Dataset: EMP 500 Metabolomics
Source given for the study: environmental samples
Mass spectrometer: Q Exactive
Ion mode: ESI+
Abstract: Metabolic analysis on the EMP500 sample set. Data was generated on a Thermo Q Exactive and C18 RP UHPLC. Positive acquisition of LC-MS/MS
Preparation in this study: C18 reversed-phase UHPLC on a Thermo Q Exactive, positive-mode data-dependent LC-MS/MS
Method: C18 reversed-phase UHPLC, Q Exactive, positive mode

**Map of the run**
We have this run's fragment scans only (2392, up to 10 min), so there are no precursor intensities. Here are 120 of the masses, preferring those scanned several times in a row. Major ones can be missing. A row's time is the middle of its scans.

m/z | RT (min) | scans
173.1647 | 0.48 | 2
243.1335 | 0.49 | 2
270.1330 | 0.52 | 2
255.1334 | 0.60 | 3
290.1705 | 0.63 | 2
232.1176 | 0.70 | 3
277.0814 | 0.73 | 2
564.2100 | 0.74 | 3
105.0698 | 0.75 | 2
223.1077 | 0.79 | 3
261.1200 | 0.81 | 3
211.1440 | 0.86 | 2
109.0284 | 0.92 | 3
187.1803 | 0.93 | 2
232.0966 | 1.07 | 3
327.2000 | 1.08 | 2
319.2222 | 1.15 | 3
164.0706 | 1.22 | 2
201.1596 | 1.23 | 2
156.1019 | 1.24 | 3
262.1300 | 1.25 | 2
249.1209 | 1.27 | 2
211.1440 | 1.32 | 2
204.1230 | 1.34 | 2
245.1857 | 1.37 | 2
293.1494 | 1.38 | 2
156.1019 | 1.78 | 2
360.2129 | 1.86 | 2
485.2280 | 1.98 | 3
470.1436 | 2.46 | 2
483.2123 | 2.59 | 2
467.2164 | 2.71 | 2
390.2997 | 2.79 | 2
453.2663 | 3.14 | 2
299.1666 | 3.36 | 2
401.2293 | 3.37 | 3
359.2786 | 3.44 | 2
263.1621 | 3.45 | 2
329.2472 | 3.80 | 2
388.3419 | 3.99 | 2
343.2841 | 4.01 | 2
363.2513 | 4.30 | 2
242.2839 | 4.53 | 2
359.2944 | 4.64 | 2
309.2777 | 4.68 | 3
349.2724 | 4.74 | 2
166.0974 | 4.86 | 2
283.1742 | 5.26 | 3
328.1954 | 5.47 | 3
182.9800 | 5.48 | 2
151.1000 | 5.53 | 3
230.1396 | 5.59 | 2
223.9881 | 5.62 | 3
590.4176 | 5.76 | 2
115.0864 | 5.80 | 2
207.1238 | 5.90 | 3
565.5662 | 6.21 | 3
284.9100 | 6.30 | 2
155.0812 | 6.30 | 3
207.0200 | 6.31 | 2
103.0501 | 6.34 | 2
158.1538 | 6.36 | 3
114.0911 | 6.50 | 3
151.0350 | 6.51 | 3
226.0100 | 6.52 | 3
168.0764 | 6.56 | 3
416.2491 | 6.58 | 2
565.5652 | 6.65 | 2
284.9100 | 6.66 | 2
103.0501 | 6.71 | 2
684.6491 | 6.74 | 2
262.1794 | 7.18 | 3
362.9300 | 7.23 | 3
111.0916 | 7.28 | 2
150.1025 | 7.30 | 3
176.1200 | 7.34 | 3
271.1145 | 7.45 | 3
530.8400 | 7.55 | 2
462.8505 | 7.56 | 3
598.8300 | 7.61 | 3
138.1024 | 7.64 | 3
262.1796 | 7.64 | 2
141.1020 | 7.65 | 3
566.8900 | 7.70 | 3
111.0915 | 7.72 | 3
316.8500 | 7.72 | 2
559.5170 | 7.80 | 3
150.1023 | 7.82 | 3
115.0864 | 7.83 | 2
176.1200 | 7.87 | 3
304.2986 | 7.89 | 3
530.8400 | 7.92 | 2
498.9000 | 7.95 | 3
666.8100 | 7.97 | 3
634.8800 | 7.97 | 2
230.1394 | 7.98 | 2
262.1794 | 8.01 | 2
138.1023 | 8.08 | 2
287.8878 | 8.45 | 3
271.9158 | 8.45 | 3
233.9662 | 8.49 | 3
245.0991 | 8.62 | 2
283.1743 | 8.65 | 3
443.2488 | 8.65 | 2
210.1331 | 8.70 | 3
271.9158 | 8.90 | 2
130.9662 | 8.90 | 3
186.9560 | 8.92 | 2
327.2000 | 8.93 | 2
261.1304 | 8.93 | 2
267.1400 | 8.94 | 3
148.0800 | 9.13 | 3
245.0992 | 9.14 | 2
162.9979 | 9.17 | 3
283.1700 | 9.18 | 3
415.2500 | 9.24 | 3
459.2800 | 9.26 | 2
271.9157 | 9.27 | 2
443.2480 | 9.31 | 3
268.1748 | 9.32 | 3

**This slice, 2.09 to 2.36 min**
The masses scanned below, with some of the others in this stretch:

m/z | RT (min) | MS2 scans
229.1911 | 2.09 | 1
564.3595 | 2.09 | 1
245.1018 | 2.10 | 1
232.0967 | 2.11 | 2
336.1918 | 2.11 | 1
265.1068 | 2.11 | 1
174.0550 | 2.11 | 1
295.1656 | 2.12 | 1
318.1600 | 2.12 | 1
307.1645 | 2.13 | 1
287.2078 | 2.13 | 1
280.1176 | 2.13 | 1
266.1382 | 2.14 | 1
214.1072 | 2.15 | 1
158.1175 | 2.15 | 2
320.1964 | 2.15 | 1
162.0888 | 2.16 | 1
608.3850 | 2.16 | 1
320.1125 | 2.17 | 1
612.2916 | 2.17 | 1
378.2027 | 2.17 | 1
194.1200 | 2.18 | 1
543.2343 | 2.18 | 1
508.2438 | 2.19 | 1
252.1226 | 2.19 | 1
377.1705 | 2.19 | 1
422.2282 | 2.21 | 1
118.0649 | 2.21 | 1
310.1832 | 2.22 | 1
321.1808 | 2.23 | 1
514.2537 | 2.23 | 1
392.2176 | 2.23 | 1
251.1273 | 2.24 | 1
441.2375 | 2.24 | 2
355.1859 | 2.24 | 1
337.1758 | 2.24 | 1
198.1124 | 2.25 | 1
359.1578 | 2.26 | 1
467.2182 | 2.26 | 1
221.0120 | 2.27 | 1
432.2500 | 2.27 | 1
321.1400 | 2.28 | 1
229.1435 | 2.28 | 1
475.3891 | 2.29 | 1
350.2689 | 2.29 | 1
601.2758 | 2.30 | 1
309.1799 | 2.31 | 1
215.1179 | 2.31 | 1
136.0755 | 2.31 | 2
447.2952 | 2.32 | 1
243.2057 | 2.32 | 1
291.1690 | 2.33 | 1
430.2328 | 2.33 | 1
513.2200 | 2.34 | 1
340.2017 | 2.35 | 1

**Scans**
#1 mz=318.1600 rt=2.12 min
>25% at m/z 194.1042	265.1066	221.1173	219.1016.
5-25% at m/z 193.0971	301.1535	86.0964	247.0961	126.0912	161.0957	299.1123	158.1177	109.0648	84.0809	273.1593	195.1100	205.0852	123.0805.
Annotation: Fragments with one fitting formula: 158.1177 C8H16NO2+, 126.0912 C7H12NO+, 123.0805 C8H11O+, 109.0648 C7H9O+, 86.0964 C5H12N+, 84.0809 C5H10N+.

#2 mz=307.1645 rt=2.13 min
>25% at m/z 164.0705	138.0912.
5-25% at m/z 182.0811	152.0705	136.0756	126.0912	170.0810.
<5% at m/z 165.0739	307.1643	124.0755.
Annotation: Composition C16H23N2O4+; not identified further.
Peak assignments:
307.1643 = C16H23N2O4+ (precursor)
182.0811 = C9H12NO3+ (C7H11NO lost)
170.0810 = C8H12NO3+ (C8H11NO lost)
164.0705 = C9H10NO2+ (C7H13NO2 lost)
152.0705 = C8H10NO2+ (C8H13NO2 lost)
138.0912 = C8H12NO+ (C8H11NO3 lost)
136.0756 = C8H10NO+ (C8H13NO3 lost)
126.0912 = C7H12NO+ (C9H11NO3 lost)

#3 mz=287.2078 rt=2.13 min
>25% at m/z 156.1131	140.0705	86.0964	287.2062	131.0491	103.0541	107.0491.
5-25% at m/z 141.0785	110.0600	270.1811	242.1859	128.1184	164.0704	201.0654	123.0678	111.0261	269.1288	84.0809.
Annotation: Level 4: C13H26N4O3 | [M+H]+.
Peak assignments:
287.2062 = C13H27N4O3+ (precursor)
270.1811 = C13H24N3O3+ (NH3 lost)
242.1859 = C12H24N3O2+ (CH3NO lost)
156.1131 = C7H14N3O+ (C6H13NO2 lost)
140.0705 = C7H10NO2+ (C6H17N3O lost)
131.0491 = C9H7O+
128.1184 = C6H14N3+ (C7H13NO3 lost)
110.0600 = C6H8NO+ (C7H19N3O2 lost)
107.0491 = C7H7O+
103.0541 = C8H7+
86.0964 = C5H12N+
84.0809 = C5H10N+

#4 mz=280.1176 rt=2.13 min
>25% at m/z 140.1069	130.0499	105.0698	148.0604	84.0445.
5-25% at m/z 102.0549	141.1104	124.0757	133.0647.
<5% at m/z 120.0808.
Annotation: C14H18NO5+; most likely C14H17NO5 as [M+H]+. No structure assigned. Class: Carboxylic acids and derivatives.
Peak assignments:
148.0604 = C5H10NO4+ (C9H8O lost)
140.1069 = C8H14NO+ (C6H4O4 lost)
133.0647 = C9H9O+ (C5H9NO4 lost)
130.0499 = C5H8NO3+ (C9H10O2 lost)
124.0757 = C7H10NO+ (C7H8O4 lost)
120.0808 = C8H10N+ (C6H8O5 lost)
105.0698 = C8H9+ (C6H9NO5 lost)
102.0549 = C4H8NO2+ (C10H10O3 lost)
84.0445 = C4H6NO+ (C10H12O4 lost)

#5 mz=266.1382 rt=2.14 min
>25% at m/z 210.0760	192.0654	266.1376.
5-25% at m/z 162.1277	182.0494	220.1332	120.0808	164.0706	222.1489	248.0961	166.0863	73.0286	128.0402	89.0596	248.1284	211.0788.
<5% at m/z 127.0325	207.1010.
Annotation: Composition C14H20NO4+; not identified further.
Peak assignments:
266.1376 = C14H20NO4+ (precursor)
248.1284 = C14H18NO3+ (H2O lost)
222.1489 = C13H20NO2+ (CO2 lost)
220.1332 = C13H18NO2+ (CH2O2 lost)
210.0760 = C10H12NO4+ (C4H8 lost)
207.1010 = C12H15O3+ (C2H5NO lost)
192.0654 = C10H10NO3+ (C4H10O lost)
166.0863 = C9H12NO2+ (C5H8O2 lost)
164.0706 = C9H10NO2+ (C5H10O2 lost)
162.1277 = C11H16N+ (C3H4O4 lost)
120.0808 = C8H10N+ (C6H10O4 lost)
73.0286 = C3H5O2+ (C11H15NO2 lost)

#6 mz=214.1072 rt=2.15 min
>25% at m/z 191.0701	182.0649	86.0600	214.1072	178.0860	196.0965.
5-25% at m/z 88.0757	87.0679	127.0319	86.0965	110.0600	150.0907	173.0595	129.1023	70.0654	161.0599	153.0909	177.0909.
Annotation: C10H16NO4+; most likely C10H15NO4 as [M+H]+. No structure assigned.
Peak assignments:
214.1072 = C10H16NO4+ (precursor)
196.0965 = C10H14NO3+ (H2O lost)
178.0860 = C10H12NO2+ (2 H2O lost)
161.0599 = C10H9O2+ (2 H2O + NH3 lost)
153.0909 = C9H13O2+ (CH3NO2 lost)
150.0907 = C9H12NO+ (CH2O2 + H2O lost)
110.0600 = C6H8NO+ (C4H8O3 lost)
88.0757 = C4H10NO+ (C6H6O3 lost)
86.0965 = C5H12N+ (C5H4O4 lost)
86.0600 = C4H8NO+ (C6H8O3 lost)
70.0654 = C4H8N+ (C6H8O4 lost)

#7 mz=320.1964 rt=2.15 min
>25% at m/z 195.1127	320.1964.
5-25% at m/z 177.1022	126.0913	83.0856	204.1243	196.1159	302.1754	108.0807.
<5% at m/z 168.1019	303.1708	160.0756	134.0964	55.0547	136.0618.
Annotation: Ion formula probably C17H26N3O3+. This ion alone may not settle the call.
Peak assignments:
320.1964 = C17H26N3O3+ (precursor)
195.1127 = C10H15N2O2+ (C7H11NO lost)
177.1022 = C10H13N2O+ (C7H13NO2 lost)
168.1019 = C9H14NO2+ (C8H12N2O lost)
126.0913 = C7H12NO+ (C10H14N2O2 lost)
108.0807 = C7H10N+
83.0856 = C6H11+

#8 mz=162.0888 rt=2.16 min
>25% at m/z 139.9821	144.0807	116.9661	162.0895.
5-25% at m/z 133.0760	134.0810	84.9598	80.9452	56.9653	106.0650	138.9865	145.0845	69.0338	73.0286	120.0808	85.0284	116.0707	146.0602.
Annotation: Composition C8H13NNaO+; not identified further. This ion alone may not settle the call. Much of the strong signal is not assigned to this ion.

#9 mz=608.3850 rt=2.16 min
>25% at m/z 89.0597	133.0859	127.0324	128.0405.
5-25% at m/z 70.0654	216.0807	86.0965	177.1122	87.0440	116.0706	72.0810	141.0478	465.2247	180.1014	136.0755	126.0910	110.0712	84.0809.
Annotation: Ion formula probably C26H58NO14+. Class: Organooxygen compounds.
Peak assignments:
216.0807 = C16H10N+
180.1014 = C10H14NO2+
177.1122 = C8H17O4+
133.0859 = C6H13O3+
89.0597 = C4H9O2+
87.0440 = C4H7O2+

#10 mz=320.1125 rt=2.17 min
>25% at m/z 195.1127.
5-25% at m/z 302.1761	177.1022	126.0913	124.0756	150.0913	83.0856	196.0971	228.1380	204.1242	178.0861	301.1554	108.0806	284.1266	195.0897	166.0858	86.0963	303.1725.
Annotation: Fragments with one fitting formula: 150.0913 C9H12NO+, 126.0913 C7H12NO+, 124.0756 C7H10NO+, 108.0806 C7H10N+, 86.0963 C5H12N+, 83.0856 C6H11+.

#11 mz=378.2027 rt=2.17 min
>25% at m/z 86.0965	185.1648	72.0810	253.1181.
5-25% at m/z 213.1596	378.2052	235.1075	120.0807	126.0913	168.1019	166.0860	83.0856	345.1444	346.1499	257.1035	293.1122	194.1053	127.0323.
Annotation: Fragments with one fitting formula: 126.0913 C7H12NO+, 120.0807 C8H10N+, 86.0965 C5H12N+, 83.0856 C6H11+, 72.0810 C4H10N+. Formula candidates: C19H28N3O5+ 0.50.

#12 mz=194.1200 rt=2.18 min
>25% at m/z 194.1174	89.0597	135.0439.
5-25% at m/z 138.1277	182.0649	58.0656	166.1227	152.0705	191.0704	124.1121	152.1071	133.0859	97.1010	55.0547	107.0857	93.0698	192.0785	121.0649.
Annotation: Fragments with one fitting formula: 89.0597 C4H9O2+, 58.0656 C3H8N+, 55.0547 C4H7+.

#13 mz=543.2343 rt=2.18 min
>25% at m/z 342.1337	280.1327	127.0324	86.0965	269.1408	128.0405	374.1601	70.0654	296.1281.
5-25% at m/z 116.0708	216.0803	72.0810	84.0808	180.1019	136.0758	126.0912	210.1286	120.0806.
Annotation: Fragments with one fitting formula: 136.0758 C8H10NO+, 126.0912 C7H12NO+, 120.0806 C8H10N+, 116.0708 C5H10NO2+, 86.0965 C5H12N+, 84.0808 C5H10N+, 72.0810 C4H10N+, 70.0654 C4H8N+. Formula candidates: C29H39N2O4S2+ 0.27.

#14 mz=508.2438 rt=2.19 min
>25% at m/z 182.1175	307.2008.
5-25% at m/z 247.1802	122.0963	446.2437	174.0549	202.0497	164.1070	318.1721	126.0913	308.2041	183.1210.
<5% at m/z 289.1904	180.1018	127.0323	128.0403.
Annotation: Fragments with one fitting formula: 164.1070 C10H14NO+, 126.0913 C7H12NO+, 122.0963 C8H12N+.

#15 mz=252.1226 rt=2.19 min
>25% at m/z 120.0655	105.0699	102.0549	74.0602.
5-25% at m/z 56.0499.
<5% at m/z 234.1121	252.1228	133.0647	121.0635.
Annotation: C13H18NO4+; most likely C13H17NO4 as [M+H]+. No structure assigned.
Candidates for C13H17NO4 [M+H]+, with the chance of each:
13% 3-hydroxy-2-[[2-(4-methylphenyl)acetyl]amino]butanoic acid, Cc1ccc(CC(=O)NC(C(=O)O)C(C)O)cc1
87% something else
Peak assignments:
252.1228 = C13H18NO4+ (precursor)
234.1121 = C13H16NO3+ (H2O lost)
120.0655 = C4H10NO3+ (C9H8O lost)
105.0699 = C8H9+ (C5H9NO4 lost)
102.0549 = C4H8NO2+ (C9H10O2 lost)
74.0602 = C3H8NO+ (C10H10O3 lost)
56.0499 = C3H6N+ (C10H12O4 lost)

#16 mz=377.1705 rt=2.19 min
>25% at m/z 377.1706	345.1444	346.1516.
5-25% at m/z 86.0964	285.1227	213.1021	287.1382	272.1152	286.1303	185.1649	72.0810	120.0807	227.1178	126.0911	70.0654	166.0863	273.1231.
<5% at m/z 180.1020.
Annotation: Ion formula probably C19H25N2O6+.
Peak assignments:
377.1706 = C19H25N2O6+ (precursor)
346.1516 = C18H22N2O5+•
345.1444 = C18H21N2O5+ (CH4O lost)
287.1382 = C16H19N2O3+ (C3H6O3 lost)
286.1303 = C16H18N2O3+•
285.1227 = C16H17N2O3+ (C3H8O3 lost)
273.1231 = C15H17N2O3+ (C4H8O3 lost)
272.1152 = C15H16N2O3+•
227.1178 = C14H15N2O+ (C5H10O5 lost)
213.1021 = C13H13N2O+ (C6H12O5 lost)
180.1020 = C10H14NO2+ (C9H11NO4 lost)
166.0863 = C9H12NO2+
126.0911 = C7H12NO+
120.0807 = C8H10N+
86.0964 = C5H12N+
72.0810 = C4H10N+
70.0654 = C4H8N+

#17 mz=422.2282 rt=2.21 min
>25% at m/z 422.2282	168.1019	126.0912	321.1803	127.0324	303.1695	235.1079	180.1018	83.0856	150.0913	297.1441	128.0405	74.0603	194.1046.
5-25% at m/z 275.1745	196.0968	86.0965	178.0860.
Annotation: Ion formula probably C21H32N3O6+.
Peak assignments:
422.2282 = C21H32N3O6+ (precursor)
321.1803 = C17H25N2O4+ (C4H7NO2 lost)
303.1695 = C17H23N2O3+ (C4H9NO3 lost)
297.1441 = C14H21N2O5+ (C7H11NO lost)
275.1745 = C16H23N2O2+ (C5H9NO4 lost)
235.1079 = C12H15N2O3+ (C9H17NO3 lost)
196.0968 = C10H14NO3+
194.1046 = C10H14N2O2+•
180.1018 = C10H14NO2+
178.0860 = C10H12NO2+
168.1019 = C9H14NO2+
150.0913 = C9H12NO+
126.0912 = C7H12NO+
86.0965 = C5H12N+
83.0856 = C6H11+
74.0603 = C3H8NO+

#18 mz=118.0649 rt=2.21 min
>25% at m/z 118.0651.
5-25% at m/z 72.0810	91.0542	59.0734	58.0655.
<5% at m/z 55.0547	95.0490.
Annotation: Composition C8H8N+; not identified further.

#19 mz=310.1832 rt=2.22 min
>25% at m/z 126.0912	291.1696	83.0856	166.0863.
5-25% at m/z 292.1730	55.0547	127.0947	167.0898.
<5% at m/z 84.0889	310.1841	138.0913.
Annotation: Fragments with one fitting formula: 126.0912 C7H12NO+, 83.0856 C6H11+, 55.0547 C4H7+.

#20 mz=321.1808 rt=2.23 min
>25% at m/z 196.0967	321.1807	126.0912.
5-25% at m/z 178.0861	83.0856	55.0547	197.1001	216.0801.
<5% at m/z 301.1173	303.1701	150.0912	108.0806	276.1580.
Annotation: Ion formula probably C17H25N2O4+.
Peak assignments:
321.1807 = C17H25N2O4+ (precursor)
196.0967 = C10H14NO3+ (C7H11NO lost)
178.0861 = C10H12NO2+ (C7H13NO2 lost)
126.0912 = C7H12NO+ (C10H13NO3 lost)
83.0856 = C6H11+
55.0547 = C4H7+

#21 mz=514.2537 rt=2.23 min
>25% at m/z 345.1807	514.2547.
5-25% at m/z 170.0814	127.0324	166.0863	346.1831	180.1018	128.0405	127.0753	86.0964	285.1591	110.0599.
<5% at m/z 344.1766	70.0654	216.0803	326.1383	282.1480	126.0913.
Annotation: Fragments with one fitting formula: 170.0814 C8H12NO3+, 127.0753 C7H11O2+, 110.0599 C6H8NO+, 86.0964 C5H12N+.

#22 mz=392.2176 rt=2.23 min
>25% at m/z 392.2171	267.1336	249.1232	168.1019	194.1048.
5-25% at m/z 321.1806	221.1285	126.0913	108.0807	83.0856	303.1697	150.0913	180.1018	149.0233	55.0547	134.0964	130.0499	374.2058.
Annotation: Ion formula probably C20H30N3O5+.
Peak assignments:
392.2171 = C20H30N3O5+ (precursor)
374.2058 = C20H28N3O4+ (H2O lost)
321.1806 = C17H25N2O4+ (C3H5NO lost)
303.1697 = C17H23N2O3+ (C3H7NO2 lost)
267.1336 = C13H19N2O4+ (C7H11NO lost)
249.1232 = C13H17N2O3+ (C7H13NO2 lost)
221.1285 = C12H17N2O2+ (C8H13NO3 lost)
194.1048 = C10H14N2O2+•
180.1018 = C10H14NO2+
168.1019 = C9H14NO2+
150.0913 = C9H12NO+
149.0233 = C8H5O3+
134.0964 = C9H12N+
130.0499 = C5H8NO3+
126.0913 = C7H12NO+
108.0807 = C7H10N+
83.0856 = C6H11+
55.0547 = C4H7+

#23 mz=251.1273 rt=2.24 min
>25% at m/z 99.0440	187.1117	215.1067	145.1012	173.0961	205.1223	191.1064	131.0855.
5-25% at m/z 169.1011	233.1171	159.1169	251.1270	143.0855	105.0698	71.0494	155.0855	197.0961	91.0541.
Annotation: C14H19O4+; most likely C14H18O4 as [M+H]+. No structure assigned.
Peak assignments:
251.1270 = C14H19O4+ (precursor)
233.1171 = C14H17O3+ (H2O lost)
215.1067 = C14H15O2+ (2 H2O lost)
205.1223 = C13H17O2+ (CH2O2 lost)
197.0961 = C14H13O+ (3 H2O lost)
191.1064 = C12H15O2+ (C2H4O2 lost)
187.1117 = C13H15O+ (CH2O2 + H2O lost)
173.0961 = C12H13O+ (C2H6O3 lost)
169.1011 = C13H13+
159.1169 = C12H15+ (C2H4O4 lost)
155.0855 = C12H11+
145.1012 = C11H13+ (C3H6O4 lost)
143.0855 = C11H11+ (C3H8O4 lost)
131.0855 = C10H11+ (C4H8O4 lost)
105.0698 = C8H9+ (C6H10O4 lost)
99.0440 = C5H7O2+ (C9H12O2 lost)
91.0541 = C7H7+ (C7H12O4 lost)
71.0494 = C4H7O+ (C10H12O3 lost)

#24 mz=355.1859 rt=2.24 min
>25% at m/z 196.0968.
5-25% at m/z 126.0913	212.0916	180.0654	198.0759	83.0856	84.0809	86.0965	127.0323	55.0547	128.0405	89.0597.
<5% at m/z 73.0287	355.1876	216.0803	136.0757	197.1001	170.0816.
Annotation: Ion formula probably C17H27N2O6+. This ion alone may not settle the call.
Peak assignments:
355.1876 = C17H27N2O6+ (precursor)
212.0916 = C10H14NO4+ (C7H13NO2 lost)
198.0759 = C9H12NO4+ (C8H15NO2 lost)
196.0968 = C10H14NO3+ (C7H13NO3 lost)
180.0654 = C9H10NO3+ (C8H17NO3 lost)
126.0913 = C7H12NO+
89.0597 = C4H9O2+
86.0965 = C5H12N+
84.0809 = C5H10N+
83.0856 = C6H11+
73.0287 = C3H5O2+
55.0547 = C4H7+

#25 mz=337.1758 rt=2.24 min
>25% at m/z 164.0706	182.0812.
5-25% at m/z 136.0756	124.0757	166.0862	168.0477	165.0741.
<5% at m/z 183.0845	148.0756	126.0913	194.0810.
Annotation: C17H25N2O5+; most likely C17H24N2O5 as [M+H]+. No structure assigned. This scan alone may not settle the call.
Peak assignments:
182.0812 = C9H12NO3+ (C8H13NO2 lost)
166.0862 = C9H12NO2+ (C8H13NO3 lost)
164.0706 = C9H10NO2+ (C8H15NO3 lost)
136.0756 = C8H10NO+
124.0757 = C7H10NO+

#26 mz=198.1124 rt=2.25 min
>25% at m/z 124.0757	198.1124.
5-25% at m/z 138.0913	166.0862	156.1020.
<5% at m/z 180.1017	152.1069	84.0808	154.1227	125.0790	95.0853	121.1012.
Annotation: C10H16NO3+; most likely C10H15NO3 as [M+H]+. No structure assigned.
Peak assignments:
198.1124 = C10H16NO3+ (precursor)
180.1017 = C10H14NO2+ (H2O lost)
166.0862 = C9H12NO2+ (CH4O lost)
156.1020 = C8H14NO2+ (C2H2O lost)
152.1069 = C9H14NO+ (CH2O2 lost)
138.0913 = C8H12NO+ (C2H4O2 lost)
124.0757 = C7H10NO+ (C3H6O2 lost)

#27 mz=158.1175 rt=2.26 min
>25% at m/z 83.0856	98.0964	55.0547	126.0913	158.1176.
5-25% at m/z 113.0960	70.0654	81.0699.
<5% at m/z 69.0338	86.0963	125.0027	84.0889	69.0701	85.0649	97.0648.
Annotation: Composition C8H16NO2+; not identified further.
Peak assignments:
158.1176 = C8H16NO2+ (precursor)
126.0913 = C7H12NO+ (CH4O lost)
113.0960 = C7H13O+ (CH3NO lost)
98.0964 = C6H12N+ (C2H4O2 lost)
86.0963 = C5H12N+ (C3H4O2 lost)
83.0856 = C6H11+ (C2H5NO2 lost)
81.0699 = C6H9+ (C2H7NO2 lost)
70.0654 = C4H8N+ (C4H8O2 lost)
69.0338 = C4H5O+ (C4H11NO lost)
55.0547 = C4H7+ (C4H9NO2 lost)

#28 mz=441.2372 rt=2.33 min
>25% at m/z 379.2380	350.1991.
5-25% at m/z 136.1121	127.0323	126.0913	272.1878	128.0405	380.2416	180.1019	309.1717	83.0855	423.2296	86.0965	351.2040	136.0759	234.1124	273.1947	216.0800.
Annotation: C25H33N2O5+; most likely C25H32N2O5 as [M+H]+. No structure assigned.
Peak assignments:
423.2296 = C25H31N2O4+ (H2O lost)
379.2380 = C24H31N2O2+ (CH2O3 lost)
350.1991 = C22H26N2O2+•
309.1717 = C20H23NO2+•
272.1878 = C17H24N2O+•
234.1124 = C13H16NO3+
216.0800 = C16H10N+
180.1019 = C10H14NO2+
136.1121 = C9H14N+
136.0759 = C8H10NO+
126.0913 = C7H12NO+
86.0965 = C5H12N+
83.0855 = C6H11+

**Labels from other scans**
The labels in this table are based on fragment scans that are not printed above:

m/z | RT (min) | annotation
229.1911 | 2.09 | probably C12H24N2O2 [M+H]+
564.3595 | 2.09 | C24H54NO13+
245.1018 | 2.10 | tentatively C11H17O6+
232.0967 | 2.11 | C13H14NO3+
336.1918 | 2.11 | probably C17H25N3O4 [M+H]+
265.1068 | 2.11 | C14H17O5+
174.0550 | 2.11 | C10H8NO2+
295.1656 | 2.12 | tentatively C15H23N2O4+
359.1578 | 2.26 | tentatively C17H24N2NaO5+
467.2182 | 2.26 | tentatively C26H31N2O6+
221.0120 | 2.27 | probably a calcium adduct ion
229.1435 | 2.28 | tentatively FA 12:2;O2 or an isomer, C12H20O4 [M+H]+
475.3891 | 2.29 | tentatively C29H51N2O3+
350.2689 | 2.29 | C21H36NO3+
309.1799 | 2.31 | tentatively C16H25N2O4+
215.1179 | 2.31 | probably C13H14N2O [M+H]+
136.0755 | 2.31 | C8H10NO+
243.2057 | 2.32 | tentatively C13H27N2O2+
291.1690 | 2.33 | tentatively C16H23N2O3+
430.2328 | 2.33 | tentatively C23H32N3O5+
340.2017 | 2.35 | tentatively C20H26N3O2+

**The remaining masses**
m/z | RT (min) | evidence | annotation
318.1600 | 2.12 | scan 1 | unassigned
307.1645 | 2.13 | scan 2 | C16H23N2O4+
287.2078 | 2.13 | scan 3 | probably C13H26N4O3 [M+H]+
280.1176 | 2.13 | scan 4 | probably C14H17NO5 [M+H]+
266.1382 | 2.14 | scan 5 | C14H20NO4+
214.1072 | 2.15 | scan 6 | probably C10H15NO4 [M+H]+
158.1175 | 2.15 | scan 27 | C8H16NO2+
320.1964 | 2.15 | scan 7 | tentatively C17H26N3O3+
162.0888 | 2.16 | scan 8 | probably C8H13NNaO+ (the spectrum may be mixed)
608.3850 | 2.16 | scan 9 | tentatively C26H58NO14+
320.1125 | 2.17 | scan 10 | unassigned
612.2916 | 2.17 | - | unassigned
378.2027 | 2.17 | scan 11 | unassigned
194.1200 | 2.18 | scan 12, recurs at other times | unassigned (perhaps background, or a peak's tail)
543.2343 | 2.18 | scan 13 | unassigned
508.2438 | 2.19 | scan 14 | unassigned
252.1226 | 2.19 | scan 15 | probably C13H17NO4 [M+H]+
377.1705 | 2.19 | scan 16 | tentatively C19H25N2O6+
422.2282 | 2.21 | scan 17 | tentatively C21H32N3O6+
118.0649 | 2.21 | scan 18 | probably C8H8N+
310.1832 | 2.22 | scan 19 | unassigned
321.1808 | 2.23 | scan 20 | tentatively C17H25N2O4+
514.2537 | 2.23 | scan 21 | unassigned
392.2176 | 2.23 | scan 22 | tentatively C20H30N3O5+
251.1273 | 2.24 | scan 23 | probably C14H18O4 [M+H]+
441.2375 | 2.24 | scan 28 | probably C25H32N2O5 [M+H]+
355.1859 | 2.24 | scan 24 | tentatively C17H27N2O6+
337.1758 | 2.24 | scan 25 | probably C17H24N2O5 [M+H]+
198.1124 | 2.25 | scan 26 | probably C10H15NO3 [M+H]+
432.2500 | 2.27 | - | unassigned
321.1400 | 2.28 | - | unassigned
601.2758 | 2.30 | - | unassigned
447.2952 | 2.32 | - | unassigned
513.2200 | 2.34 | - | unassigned